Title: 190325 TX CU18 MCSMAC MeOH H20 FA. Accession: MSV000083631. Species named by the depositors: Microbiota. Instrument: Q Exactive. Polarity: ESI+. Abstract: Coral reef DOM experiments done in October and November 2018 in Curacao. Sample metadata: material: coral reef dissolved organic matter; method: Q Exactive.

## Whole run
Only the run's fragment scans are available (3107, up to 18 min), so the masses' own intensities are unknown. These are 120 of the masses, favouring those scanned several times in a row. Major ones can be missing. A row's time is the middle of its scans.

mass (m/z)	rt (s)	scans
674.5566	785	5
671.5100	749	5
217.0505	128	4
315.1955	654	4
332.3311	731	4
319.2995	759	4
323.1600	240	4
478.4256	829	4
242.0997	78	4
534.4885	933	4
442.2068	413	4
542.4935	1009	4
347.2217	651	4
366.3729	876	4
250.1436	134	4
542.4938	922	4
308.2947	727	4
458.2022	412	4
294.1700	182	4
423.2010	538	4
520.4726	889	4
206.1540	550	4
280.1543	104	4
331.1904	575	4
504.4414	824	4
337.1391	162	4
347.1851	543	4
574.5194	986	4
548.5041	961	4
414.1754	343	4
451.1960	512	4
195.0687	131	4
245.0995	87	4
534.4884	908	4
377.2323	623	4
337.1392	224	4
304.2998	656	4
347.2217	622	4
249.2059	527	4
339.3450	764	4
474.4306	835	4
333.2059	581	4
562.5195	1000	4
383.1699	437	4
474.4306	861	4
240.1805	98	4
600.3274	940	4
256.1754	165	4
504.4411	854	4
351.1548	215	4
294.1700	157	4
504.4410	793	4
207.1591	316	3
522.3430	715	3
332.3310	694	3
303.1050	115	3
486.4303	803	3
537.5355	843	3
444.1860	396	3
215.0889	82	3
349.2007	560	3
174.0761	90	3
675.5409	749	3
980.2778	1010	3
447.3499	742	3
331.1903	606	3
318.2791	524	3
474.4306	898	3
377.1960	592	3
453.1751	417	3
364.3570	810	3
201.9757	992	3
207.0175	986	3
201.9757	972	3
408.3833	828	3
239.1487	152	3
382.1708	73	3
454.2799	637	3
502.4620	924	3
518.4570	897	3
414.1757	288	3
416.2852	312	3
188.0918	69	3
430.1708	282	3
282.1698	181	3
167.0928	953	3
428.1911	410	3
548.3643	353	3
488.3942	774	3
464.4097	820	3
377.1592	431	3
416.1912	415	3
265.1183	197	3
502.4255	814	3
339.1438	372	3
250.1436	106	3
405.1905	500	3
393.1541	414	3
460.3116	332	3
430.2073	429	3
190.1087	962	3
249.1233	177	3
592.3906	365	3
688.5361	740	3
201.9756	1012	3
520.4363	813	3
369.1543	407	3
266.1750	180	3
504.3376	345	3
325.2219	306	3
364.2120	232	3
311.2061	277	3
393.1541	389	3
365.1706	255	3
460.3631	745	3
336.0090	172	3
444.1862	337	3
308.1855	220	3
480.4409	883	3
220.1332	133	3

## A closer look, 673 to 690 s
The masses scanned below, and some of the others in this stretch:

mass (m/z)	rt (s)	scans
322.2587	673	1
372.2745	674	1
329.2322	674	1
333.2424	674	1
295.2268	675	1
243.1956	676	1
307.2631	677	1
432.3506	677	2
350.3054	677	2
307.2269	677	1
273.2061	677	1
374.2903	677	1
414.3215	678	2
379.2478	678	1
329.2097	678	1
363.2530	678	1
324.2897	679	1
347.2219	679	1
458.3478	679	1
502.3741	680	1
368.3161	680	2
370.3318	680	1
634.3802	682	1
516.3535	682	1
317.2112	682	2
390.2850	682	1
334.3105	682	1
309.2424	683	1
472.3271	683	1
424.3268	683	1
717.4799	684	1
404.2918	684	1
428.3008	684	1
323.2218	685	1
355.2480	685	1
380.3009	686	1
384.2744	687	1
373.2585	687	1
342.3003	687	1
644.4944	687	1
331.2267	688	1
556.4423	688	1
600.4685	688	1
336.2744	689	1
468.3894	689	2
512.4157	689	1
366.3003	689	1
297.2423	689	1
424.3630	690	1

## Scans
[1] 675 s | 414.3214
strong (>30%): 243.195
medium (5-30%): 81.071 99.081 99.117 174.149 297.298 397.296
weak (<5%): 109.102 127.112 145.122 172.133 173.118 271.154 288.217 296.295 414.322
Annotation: Composition C23H44NO5+; not identified further.
Fragment ions: 81.071 C6H9+ | 99.081 C6H11O+ | 99.117 C7H15+ | 109.102 C8H13+ | 174.149 C9H20NO2+ | 243.195 C14H27O3+ | 397.296 C23H41O5+ | 414.322 C23H44NO5+ precursor

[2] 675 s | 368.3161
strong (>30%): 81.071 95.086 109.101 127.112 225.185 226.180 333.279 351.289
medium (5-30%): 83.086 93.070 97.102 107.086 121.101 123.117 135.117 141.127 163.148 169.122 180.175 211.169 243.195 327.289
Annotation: C22H42NO3+; most likely C22H41NO3 as [M+H]+. No structure assigned.
Fragment ions: 81.071 C6H9+ | 83.086 C6H11+ | 93.070 C7H9+ | 95.086 C7H11+ | 97.102 C7H13+ | 107.086 C8H11+ | 109.101 C8H13+ | 121.101 C9H13+ | 123.117 C9H15+ | 127.112 C8H15O+ | 135.117 C10H15+ | 141.127 C9H17O+ | 163.148 C12H19+ | 169.122 C10H17O2+ | 180.175 C12H22N+ | 211.169 C13H23O2+ | 225.185 C14H25O2+ | 226.180 C13H24NO2+ | 243.195 C14H27O3+ | 327.289 C20H39O3+ | 333.279 C22H37O2+ | 351.289 C22H39O3+

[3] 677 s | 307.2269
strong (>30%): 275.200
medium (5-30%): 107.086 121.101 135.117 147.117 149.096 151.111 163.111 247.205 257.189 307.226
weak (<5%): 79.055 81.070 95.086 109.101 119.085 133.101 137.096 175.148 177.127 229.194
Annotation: C19H31O3+; most likely C19H30O3 as [M+H]+. No structure assigned.

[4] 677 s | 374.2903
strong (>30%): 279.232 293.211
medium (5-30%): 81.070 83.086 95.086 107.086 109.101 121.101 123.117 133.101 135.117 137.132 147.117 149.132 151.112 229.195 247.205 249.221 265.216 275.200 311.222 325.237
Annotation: C20H40NO5+; most likely C20H36O5 as [M+NH4]+. No structure assigned.
Fragment ions: 81.070 C6H9+ | 83.086 C6H11+ | 95.086 C7H11+ | 107.086 C8H11+ | 109.101 C8H13+ | 121.101 C9H13+ | 123.117 C9H15+ | 133.101 C10H13+ | 135.117 C10H15+ | 137.132 C10H17+ | 147.117 C11H15+ | 149.132 C11H17+ | 151.112 C10H15O+ | 229.195 C17H25+ | 247.205 C17H27O+ | 249.221 C17H29O+ | 265.216 C17H29O2+ | 275.200 C18H27O2+ | 279.232 C18H31O2+ | 311.222 C18H31O4+ | 325.237 C19H33O4+

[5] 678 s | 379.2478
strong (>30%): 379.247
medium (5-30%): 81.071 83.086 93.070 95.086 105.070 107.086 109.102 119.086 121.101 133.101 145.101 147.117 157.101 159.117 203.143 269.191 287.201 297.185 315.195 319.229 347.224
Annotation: Composition C22H35O5+; not identified further.
Fragment ions: 81.071 C6H9+ | 83.086 C6H11+ | 93.070 C7H9+ | 95.086 C7H11+ | 105.070 C8H9+ | 107.086 C8H11+ | 109.102 C8H13+ | 119.086 C9H11+ | 121.101 C9H13+ | 133.101 C10H13+ | 145.101 C11H13+ | 147.117 C11H15+ | 157.101 C12H13+ | 159.117 C12H15+ | 203.143 C14H19O+ | 269.191 C19H25O+ | 287.201 C19H27O2+ | 297.185 C20H25O2+ | 315.195 C20H27O3+ | 379.247 C22H35O5+ precursor

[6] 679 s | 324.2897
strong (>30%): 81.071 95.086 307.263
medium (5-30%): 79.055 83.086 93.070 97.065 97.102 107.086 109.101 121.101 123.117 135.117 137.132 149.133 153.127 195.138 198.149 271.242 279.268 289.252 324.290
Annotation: C20H38NO2+; most likely C20H34O2 as [M+NH4]+. No structure assigned.
Fragment ions: 79.055 C6H7+ | 81.071 C6H9+ | 83.086 C6H11+ | 93.070 C7H9+ | 95.086 C7H11+ | 97.065 C6H9O+ | 97.102 C7H13+ | 107.086 C8H11+ | 109.101 C8H13+ | 121.101 C9H13+ | 123.117 C9H15+ | 135.117 C10H15+ | 137.132 C10H17+ | 149.133 C11H17+ | 153.127 C10H17O+ | 195.138 C12H19O2+ | 198.149 C11H20NO2+ | 271.242 C20H31+ | 279.268 C19H35O+ | 307.263 C20H35O2+ | 324.290 C20H38NO2+ precursor

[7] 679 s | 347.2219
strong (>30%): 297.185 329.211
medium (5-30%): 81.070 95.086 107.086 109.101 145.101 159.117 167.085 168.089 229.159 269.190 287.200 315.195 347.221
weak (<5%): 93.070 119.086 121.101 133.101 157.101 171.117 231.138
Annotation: Composition C21H31O4+; not identified further.
Fragment ions: 81.070 C6H9+ | 93.070 C7H9+ | 95.086 C7H11+ | 107.086 C8H11+ | 109.101 C8H13+ | 119.086 C9H11+ | 121.101 C9H13+ | 133.101 C10H13+ | 145.101 C11H13+ | 157.101 C12H13+ | 159.117 C12H15+ | 167.085 C13H11+ | 171.117 C13H15+ | 229.159 C16H21O+ | 231.138 C15H19O2+ | 269.190 C19H25O+ | 297.185 C20H25O2+ | 329.211 C21H29O3+ | 347.221 C21H31O4+ precursor

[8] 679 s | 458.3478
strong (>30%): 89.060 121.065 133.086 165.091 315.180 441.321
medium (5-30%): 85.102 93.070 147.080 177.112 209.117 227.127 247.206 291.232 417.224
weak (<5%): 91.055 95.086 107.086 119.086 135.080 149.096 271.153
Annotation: C25H48NO6+; most likely C25H44O6 as [M+NH4]+. No structure assigned. Likely class: Benzene and substituted derivatives.
Chance of each structure for C25H44O6 [M+NH4]+: CCCCCCC(C)(C)c1ccc(OCCOCCOCCOCCOCCO)cc1: 0.28 | CCCCCCCCCc1ccc(OCCOCCOCCOCCOCCO)cc1: 0.14 | not listed: 0.58
Fragment ions: 85.102 C6H13+ | 93.070 C7H9+ | 95.086 C7H11+ | 121.065 C8H9O+ | 147.080 C10H11O+ | 165.091 C10H13O2+ | 209.117 C12H17O3+ | 247.206 C17H27O+ | 315.180 C16H27O6+ | 441.321 C25H45O6+

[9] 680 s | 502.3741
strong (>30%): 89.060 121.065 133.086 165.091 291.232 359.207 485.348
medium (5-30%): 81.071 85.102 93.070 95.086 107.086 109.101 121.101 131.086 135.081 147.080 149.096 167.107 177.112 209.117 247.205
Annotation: [M+NH4]+ of C27H48O7; a weak lead is CCCCCCCCCc1ccc(OCCOCCOCCOCCOCCOCCO)cc1 or something close to it.
Chance of each structure for C27H48O7 [M+NH4]+: CCCCCCCCCc1ccc(OCCOCCOCCOCCOCCOCCO)cc1: 0.19 | CCCCCCC(C)(C)c1ccc(OCCOCCOCCOCCOCCOCCO)cc1: 0.06 | CCCCCCCCCc1ccccc1OCCOCCOCCOCCOCCOCCO: 0.03 | not listed: 0.72
Fragment ions: 81.071 C6H9+ | 85.102 C6H13+ | 93.070 C7H9+ | 95.086 C7H11+ | 107.086 C8H11+ | 109.101 C8H13+ | 121.065 C8H9O+ | 121.101 C9H13+ | 131.086 C10H11+ | 135.081 C9H11O+ | 147.080 C10H11O+ | 149.096 C10H13O+ | 165.091 C10H13O2+ | 167.107 C10H15O2+ | 209.117 C12H17O3+ | 247.205 C17H27O+ | 359.207 C18H31O7+ | 485.348 C27H49O7+

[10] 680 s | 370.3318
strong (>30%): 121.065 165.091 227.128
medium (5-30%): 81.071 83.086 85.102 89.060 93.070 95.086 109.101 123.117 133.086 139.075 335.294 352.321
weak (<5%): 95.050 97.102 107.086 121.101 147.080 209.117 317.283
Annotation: Best ion formula, uncertain: C22H44NO3+.
Fragment ions: 81.071 C6H9+ | 83.086 C6H11+ | 85.102 C6H13+ | 93.070 C7H9+ | 95.086 C7H11+ | 109.101 C8H13+ | 121.065 C8H9O+ | 121.101 C9H13+ | 123.117 C9H15+ | 139.075 C8H11O2+ | 147.080 C10H11O+ | 165.091 C10H13O2+ | 352.321 C22H42NO2+

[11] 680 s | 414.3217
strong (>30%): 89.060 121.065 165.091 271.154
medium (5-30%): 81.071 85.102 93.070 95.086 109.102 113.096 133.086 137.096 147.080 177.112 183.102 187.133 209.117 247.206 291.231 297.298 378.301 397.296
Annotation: C23H44NO5+; most likely C23H40O5 as [M+NH4]+. No structure assigned.
Fragment ions: 81.071 C6H9+ | 85.102 C6H13+ | 93.070 C7H9+ | 95.086 C7H11+ | 109.102 C8H13+ | 113.096 C7H13O+ | 121.065 C8H9O+ | 137.096 C9H13O+ | 147.080 C10H11O+ | 165.091 C10H13O2+ | 183.102 C10H15O3+ | 187.133 C10H19O3+ | 209.117 C12H17O3+ | 271.154 C14H23O5+ | 378.301 C23H40NO3+ | 397.296 C23H41O5+

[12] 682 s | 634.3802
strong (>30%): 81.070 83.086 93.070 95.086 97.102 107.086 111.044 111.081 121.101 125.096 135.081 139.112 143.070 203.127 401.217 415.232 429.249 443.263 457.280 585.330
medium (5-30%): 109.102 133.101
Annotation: C31H56NO12+; most likely C31H52O12 as [M+NH4]+. No structure assigned.
Fragment ions: 81.070 C6H9+ | 83.086 C6H11+ | 93.070 C7H9+ | 95.086 C7H11+ | 97.102 C7H13+ | 107.086 C8H11+ | 109.102 C8H13+ | 111.044 C6H7O2+ | 111.081 C7H11O+ | 121.101 C9H13+ | 125.096 C8H13O+ | 133.101 C10H13+ | 135.081 C9H11O+ | 139.112 C9H15O+ | 143.070 C7H11O3+ | 203.127 C10H19O4+ | 401.217 C20H33O8+ | 429.249 C22H37O8+ | 457.280 C24H41O8+ | 585.330 C30H49O11+

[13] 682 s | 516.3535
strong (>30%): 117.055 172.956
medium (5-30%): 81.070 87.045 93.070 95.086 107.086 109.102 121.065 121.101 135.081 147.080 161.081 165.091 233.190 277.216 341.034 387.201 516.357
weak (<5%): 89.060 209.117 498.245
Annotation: C27H50NO8+; most likely C27H46O8 as [M+NH4]+. No structure assigned.
Fragment ions: 81.070 C6H9+ | 87.045 C4H7O2+ | 93.070 C7H9+ | 95.086 C7H11+ | 107.086 C8H11+ | 109.102 C8H13+ | 117.055 C5H9O3+ | 121.065 C8H9O+ | 121.101 C9H13+ | 135.081 C9H11O+ | 147.080 C10H11O+ | 161.081 C7H13O4+ | 165.091 C10H13O2+ | 209.117 C12H17O3+ | 233.190 C16H25O+ | 277.216 C18H29O2+ | 387.201 C19H31O8+ | 516.357 C27H50NO8+ precursor

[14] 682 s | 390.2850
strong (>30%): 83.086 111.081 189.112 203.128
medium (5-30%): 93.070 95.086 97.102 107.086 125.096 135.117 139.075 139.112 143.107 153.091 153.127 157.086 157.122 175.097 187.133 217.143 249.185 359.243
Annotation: Composition C20H40NO6+; not identified further.
Fragment ions: 83.086 C6H11+ | 93.070 C7H9+ | 95.086 C7H11+ | 97.102 C7H13+ | 107.086 C8H11+ | 111.081 C7H11O+ | 125.096 C8H13O+ | 135.117 C10H15+ | 139.075 C8H11O2+ | 139.112 C9H15O+ | 143.107 C8H15O2+ | 153.091 C9H13O2+ | 153.127 C10H17O+ | 157.086 C8H13O3+ | 157.122 C9H17O2+ | 175.097 C8H15O4+ | 187.133 C10H19O3+ | 189.112 C9H17O4+ | 203.128 C10H19O4+ | 217.143 C11H21O4+ | 359.243 C19H35O6+

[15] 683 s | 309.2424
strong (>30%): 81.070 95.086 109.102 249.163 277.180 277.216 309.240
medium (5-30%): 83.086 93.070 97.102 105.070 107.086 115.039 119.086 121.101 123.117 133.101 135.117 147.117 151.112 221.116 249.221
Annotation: Composition C19H33O3+; not identified further. Likely class: Fatty Acyls.
Fragment ions: 81.070 C6H9+ | 83.086 C6H11+ | 93.070 C7H9+ | 95.086 C7H11+ | 97.102 C7H13+ | 105.070 C8H9+ | 107.086 C8H11+ | 109.102 C8H13+ | 115.039 C5H7O3+ | 119.086 C9H11+ | 121.101 C9H13+ | 123.117 C9H15+ | 133.101 C10H13+ | 135.117 C10H15+ | 147.117 C11H15+ | 151.112 C10H15O+ | 249.221 C17H29O+ | 309.240 C19H33O3+ precursor

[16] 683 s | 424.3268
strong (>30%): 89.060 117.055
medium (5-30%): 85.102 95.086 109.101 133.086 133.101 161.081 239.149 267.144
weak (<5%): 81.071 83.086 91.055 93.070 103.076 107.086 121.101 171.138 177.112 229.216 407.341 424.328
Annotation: [M+NH4]+ of C21H42O7; probably CCCCCCCCCCOCCOCCOCCOCCOCC(=O)OC or a near isomer. Likely class: Carboxylic acids and derivatives.
Fragment ions: 81.071 C6H9+ | 85.102 C6H13+ | 89.060 C4H9O2+ | 95.086 C7H11+ | 107.086 C8H11+ | 109.101 C8H13+ | 117.055 C5H9O3+ | 133.086 C6H13O3+ | 133.101 C10H13+ | 161.081 C7H13O4+ | 171.138 C10H19O2+ | 239.149 C10H23O6+ | 267.144 C11H23O7+ | 424.328 C21H46NO7+ precursor

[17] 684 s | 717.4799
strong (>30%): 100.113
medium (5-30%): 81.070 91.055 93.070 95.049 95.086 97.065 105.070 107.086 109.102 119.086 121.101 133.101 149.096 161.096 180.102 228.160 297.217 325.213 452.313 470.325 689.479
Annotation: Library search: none. Ranked ion formulas (unconfirmed): C39H65N4O8+ 0.18. Low-mass fragments fit 149.096 C10H13O+, 133.101 C10H13+, 121.101 C9H13+, 119.086 C9H11+, 109.102 C8H13+, 107.086 C8H11+, 105.070 C8H9+, 100.113 C6H14N+, 97.065 C6H9O+, 95.086 C7H11+, 95.049 C6H7O+, 93.070 C7H9+, 91.055 C7H7+, 81.070 C6H9+. Commonly read as 91.055 (benzyl or tropylium), though other structures fit.

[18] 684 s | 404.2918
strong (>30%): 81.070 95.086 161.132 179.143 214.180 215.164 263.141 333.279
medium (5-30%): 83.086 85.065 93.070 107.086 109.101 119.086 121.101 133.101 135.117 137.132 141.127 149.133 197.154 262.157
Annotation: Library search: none. Ranked ion formulas (unconfirmed): C21H43NO4P+ 0.18. Low-mass fragments fit 161.132 C12H17+, 149.133 C11H17+, 141.127 C9H17O+, 137.132 C10H17+, 135.117 C10H15+, 133.101 C10H13+, 121.101 C9H13+, 119.086 C9H11+, 109.101 C8H13+, 107.086 C8H11+, 95.086 C7H11+, 93.070 C7H9+, 85.065 C5H9O+, 83.086 C6H11+, 81.070 C6H9+.

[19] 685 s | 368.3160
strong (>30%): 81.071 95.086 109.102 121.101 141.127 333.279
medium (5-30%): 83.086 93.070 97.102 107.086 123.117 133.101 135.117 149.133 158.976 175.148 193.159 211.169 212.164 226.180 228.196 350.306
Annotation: Tentatively the lipid FA 20:1 amide of glycine (C22H41NO3, [M+H]+).
Fragment ions: 81.071 C6H9+ | 83.086 C6H11+ | 93.070 C7H9+ | 95.086 C7H11+ | 97.102 C7H13+ | 107.086 C8H11+ | 109.102 C8H13+ | 121.101 C9H13+ | 123.117 C9H15+ | 133.101 C10H13+ | 135.117 C10H15+ | 141.127 C9H17O+ | 149.133 C11H17+ | 175.148 C13H19+ | 193.159 C13H21O+ | 211.169 C13H23O2+ | 212.164 C12H22NO2+ | 226.180 C13H24NO2+ | 228.196 C13H26NO2+ | 333.279 C22H37O2+ | 350.306 C22H40NO2+

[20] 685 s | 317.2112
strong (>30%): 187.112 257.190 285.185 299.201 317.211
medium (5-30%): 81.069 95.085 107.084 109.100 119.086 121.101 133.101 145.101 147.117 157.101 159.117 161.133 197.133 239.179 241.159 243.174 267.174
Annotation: Composition C20H29O3+; not identified further.
Fragment ions: 81.069 C6H9+ | 119.086 C9H11+ | 121.101 C9H13+ | 133.101 C10H13+ | 145.101 C11H13+ | 147.117 C11H15+ | 157.101 C12H13+ | 159.117 C12H15+ | 161.133 C12H17+ | 187.112 C13H15O+ | 197.133 C15H17+ | 239.179 C18H23+ | 241.159 C17H21O+ | 243.174 C17H23O+ | 257.190 C18H25O+ | 267.174 C19H23O+ | 285.185 C19H25O2+ | 299.201 C20H27O2+ | 317.211 C20H29O3+ precursor

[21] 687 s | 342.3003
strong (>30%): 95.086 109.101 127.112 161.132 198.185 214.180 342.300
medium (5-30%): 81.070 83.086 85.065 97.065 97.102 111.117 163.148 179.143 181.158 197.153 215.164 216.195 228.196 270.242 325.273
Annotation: Composition C20H40NO3+; not identified further.
Fragment ions: 81.070 C6H9+ | 83.086 C6H11+ | 85.065 C5H9O+ | 95.086 C7H11+ | 97.065 C6H9O+ | 97.102 C7H13+ | 109.101 C8H13+ | 111.117 C8H15+ | 127.112 C8H15O+ | 161.132 C12H17+ | 163.148 C12H19+ | 179.143 C12H19O+ | 181.158 C12H21O+ | 197.153 C12H21O2+ | 198.185 C12H24NO+ | 214.180 C12H24NO2+ | 215.164 C12H23O3+ | 216.195 C12H26NO2+ | 228.196 C13H26NO2+ | 342.300 C20H40NO3+ precursor

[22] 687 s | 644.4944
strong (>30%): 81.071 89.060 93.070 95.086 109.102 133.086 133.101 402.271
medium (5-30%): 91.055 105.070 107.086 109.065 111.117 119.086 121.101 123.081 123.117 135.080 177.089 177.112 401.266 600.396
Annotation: C32H70NO11+; most likely C32H66O11 as [M+NH4]+. No structure assigned.
Chance of each structure for C32H66O11 [M+NH4]+: CCCCCCCCCCCCOCCOCCOCCOCCOCCOCCOCCOCCOCCOCCO: 0.38 | not listed: 0.62
Fragment ions: 81.071 C6H9+ | 89.060 C4H9O2+ | 91.055 C7H7+ | 93.070 C7H9+ | 95.086 C7H11+ | 105.070 C8H9+ | 107.086 C8H11+ | 109.065 C7H9O+ | 109.102 C8H13+ | 111.117 C8H15+ | 119.086 C9H11+ | 121.101 C9H13+ | 123.081 C8H11O+ | 123.117 C9H15+ | 133.086 C6H13O3+ | 133.101 C10H13+ | 135.080 C9H11O+ | 177.112 C8H17O4+

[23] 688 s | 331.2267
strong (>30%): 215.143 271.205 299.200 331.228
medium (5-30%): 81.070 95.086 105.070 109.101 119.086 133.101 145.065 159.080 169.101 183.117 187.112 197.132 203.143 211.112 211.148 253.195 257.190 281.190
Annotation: Composition C21H31O3+; not identified further.
Fragment ions: 81.070 C6H9+ | 95.086 C7H11+ | 105.070 C8H9+ | 109.101 C8H13+ | 119.086 C9H11+ | 133.101 C10H13+ | 145.065 C10H9O+ | 159.080 C11H11O+ | 169.101 C13H13+ | 183.117 C14H15+ | 187.112 C13H15O+ | 197.132 C15H17+ | 203.143 C14H19O+ | 211.148 C16H19+ | 215.143 C15H19O+ | 253.195 C19H25+ | 257.190 C18H25O+ | 271.205 C19H27O+ | 281.190 C20H25O+ | 331.228 C21H31O3+ precursor

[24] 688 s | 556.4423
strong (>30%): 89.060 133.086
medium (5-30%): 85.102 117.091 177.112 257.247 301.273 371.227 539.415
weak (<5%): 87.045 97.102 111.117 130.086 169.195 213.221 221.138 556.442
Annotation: [M+NH4]+ of C28H58O9; a weak lead is Octaethylene glycol monododecyl ether, CCCCCCCCCCCCOCCOCCOCCOCCOCCOCCOCCOCCO or something close to it. Likely class: Organooxygen compounds.
Chance of each structure for C28H58O9 [M+NH4]+: Octaethylene glycol monododecyl ether, CCCCCCCCCCCCOCCOCCOCCOCCOCCOCCOCCOCCO: 0.35 | not listed: 0.65
Fragment ions: 85.102 C6H13+ | 87.045 C4H7O2+ | 89.060 C4H9O2+ | 97.102 C7H13+ | 117.091 C6H13O2+ | 133.086 C6H13O3+ | 177.112 C8H17O4+ | 257.247 C16H33O2+ | 539.415 C28H59O9+ | 556.442 C28H62NO9+ precursor

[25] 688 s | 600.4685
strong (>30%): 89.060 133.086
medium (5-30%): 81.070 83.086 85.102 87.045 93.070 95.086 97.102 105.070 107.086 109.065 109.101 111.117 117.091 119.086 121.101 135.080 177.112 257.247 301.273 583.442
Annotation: Formula C30H62O10, ion [M+NH4]+. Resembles Polidocanol (CCCCCCCCCCCCOCCOCCOCCOCCOCCOCCOCCOCCOCCO) but not peak for peak; possibly an isomer. Chain isomers are possible. (Organooxygen compounds).
Fragment ions: 83.086 C6H11+ | 85.102 C6H13+ | 87.045 C4H7O2+ | 89.060 C4H9O2+ | 97.102 C7H13+ | 111.117 C8H15+ | 117.091 C6H13O2+ | 133.086 C6H13O3+ | 177.112 C8H17O4+ | 257.247 C16H33O2+ | 583.442 C30H63O10+

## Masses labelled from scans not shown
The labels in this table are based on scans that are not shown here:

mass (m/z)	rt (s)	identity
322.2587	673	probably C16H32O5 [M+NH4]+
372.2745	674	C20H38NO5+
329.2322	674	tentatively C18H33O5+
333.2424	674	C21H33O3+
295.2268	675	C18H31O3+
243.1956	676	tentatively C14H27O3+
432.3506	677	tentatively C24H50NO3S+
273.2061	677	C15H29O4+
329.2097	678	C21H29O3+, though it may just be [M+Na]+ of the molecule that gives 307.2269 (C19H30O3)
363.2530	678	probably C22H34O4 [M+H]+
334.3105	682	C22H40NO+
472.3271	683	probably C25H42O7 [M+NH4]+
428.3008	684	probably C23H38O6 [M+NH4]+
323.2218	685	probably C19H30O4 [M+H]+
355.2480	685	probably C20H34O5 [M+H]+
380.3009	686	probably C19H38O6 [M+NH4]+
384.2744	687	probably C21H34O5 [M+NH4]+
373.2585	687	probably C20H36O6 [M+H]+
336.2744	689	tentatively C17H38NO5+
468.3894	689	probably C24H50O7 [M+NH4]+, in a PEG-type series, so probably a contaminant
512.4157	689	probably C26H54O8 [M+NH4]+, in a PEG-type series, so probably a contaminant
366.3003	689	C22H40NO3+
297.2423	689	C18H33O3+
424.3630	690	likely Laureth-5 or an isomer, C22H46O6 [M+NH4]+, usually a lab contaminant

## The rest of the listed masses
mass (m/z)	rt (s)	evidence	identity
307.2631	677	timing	probably [M+H]+ of the molecule that gives 324.2897 (C20H34O2)
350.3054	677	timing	probably [M+H-H2O]+ of the molecule that gives 368.3161 (tentatively FA 20:1 amide of glycine)
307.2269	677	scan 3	probably C19H30O3 [M+H]+
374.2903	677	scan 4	probably C20H36O5 [M+NH4]+
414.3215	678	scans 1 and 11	probably C23H40O5 [M+NH4]+
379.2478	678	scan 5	C22H35O5+
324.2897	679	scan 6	probably C20H34O2 [M+NH4]+
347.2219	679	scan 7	C21H31O4+
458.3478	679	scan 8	probably C25H44O6 [M+NH4]+
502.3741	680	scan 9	tentatively CCCCCCCCCc1ccc(OCCOCCOCCOCCOCCOCCO)cc1 or an isomer, C27H48O7 [M+NH4]+, usually a lab contaminant
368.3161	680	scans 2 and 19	tentatively FA 20:1 amide of glycine, C22H41NO3 [M+H]+
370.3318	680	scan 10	tentatively C22H44NO3+
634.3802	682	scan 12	probably C31H52O12 [M+NH4]+
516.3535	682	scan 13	probably C27H46O8 [M+NH4]+
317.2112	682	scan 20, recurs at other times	C20H29O3+ (perhaps background, or a peak's tail)
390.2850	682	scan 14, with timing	probably [M+NH4]+ of the molecule that gives 373.2585 (C20H36O6)
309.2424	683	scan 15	C19H33O3+
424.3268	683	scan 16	likely CCCCCCCCCCOCCOCCOCCOCCOCC(=O)OC or an isomer, C21H42O7 [M+NH4]+, usually a lab contaminant
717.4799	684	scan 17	unknown
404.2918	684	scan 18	unknown
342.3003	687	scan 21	C20H40NO3+
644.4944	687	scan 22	probably C32H66O11 [M+NH4]+, in a PEG-type series, so probably a contaminant
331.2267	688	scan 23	C21H31O3+
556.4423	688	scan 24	tentatively Octaethylene glycol monododecyl ether or an isomer, C28H58O9 [M+NH4]+, usually a lab contaminant
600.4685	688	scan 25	tentatively Polidocanol or an isomer, C30H62O10 [M+NH4]+, usually a lab contaminant

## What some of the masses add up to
- At 679 s, 2 masses probably come from one molecule, C20H34O2: 324.2897 [M+NH4]+ and 307.2631 [M+H]+.
- At 680 s, 2 masses probably come from one molecule, tentatively FA 20:1 amide of glycine (C22H41NO3): 368.3161 [M+H]+ and 350.3054 [M+H-H2O]+.
- At 687 s, 2 masses probably come from one molecule, C20H36O6: 373.2585 [M+H]+ and 390.2850 [M+NH4]+.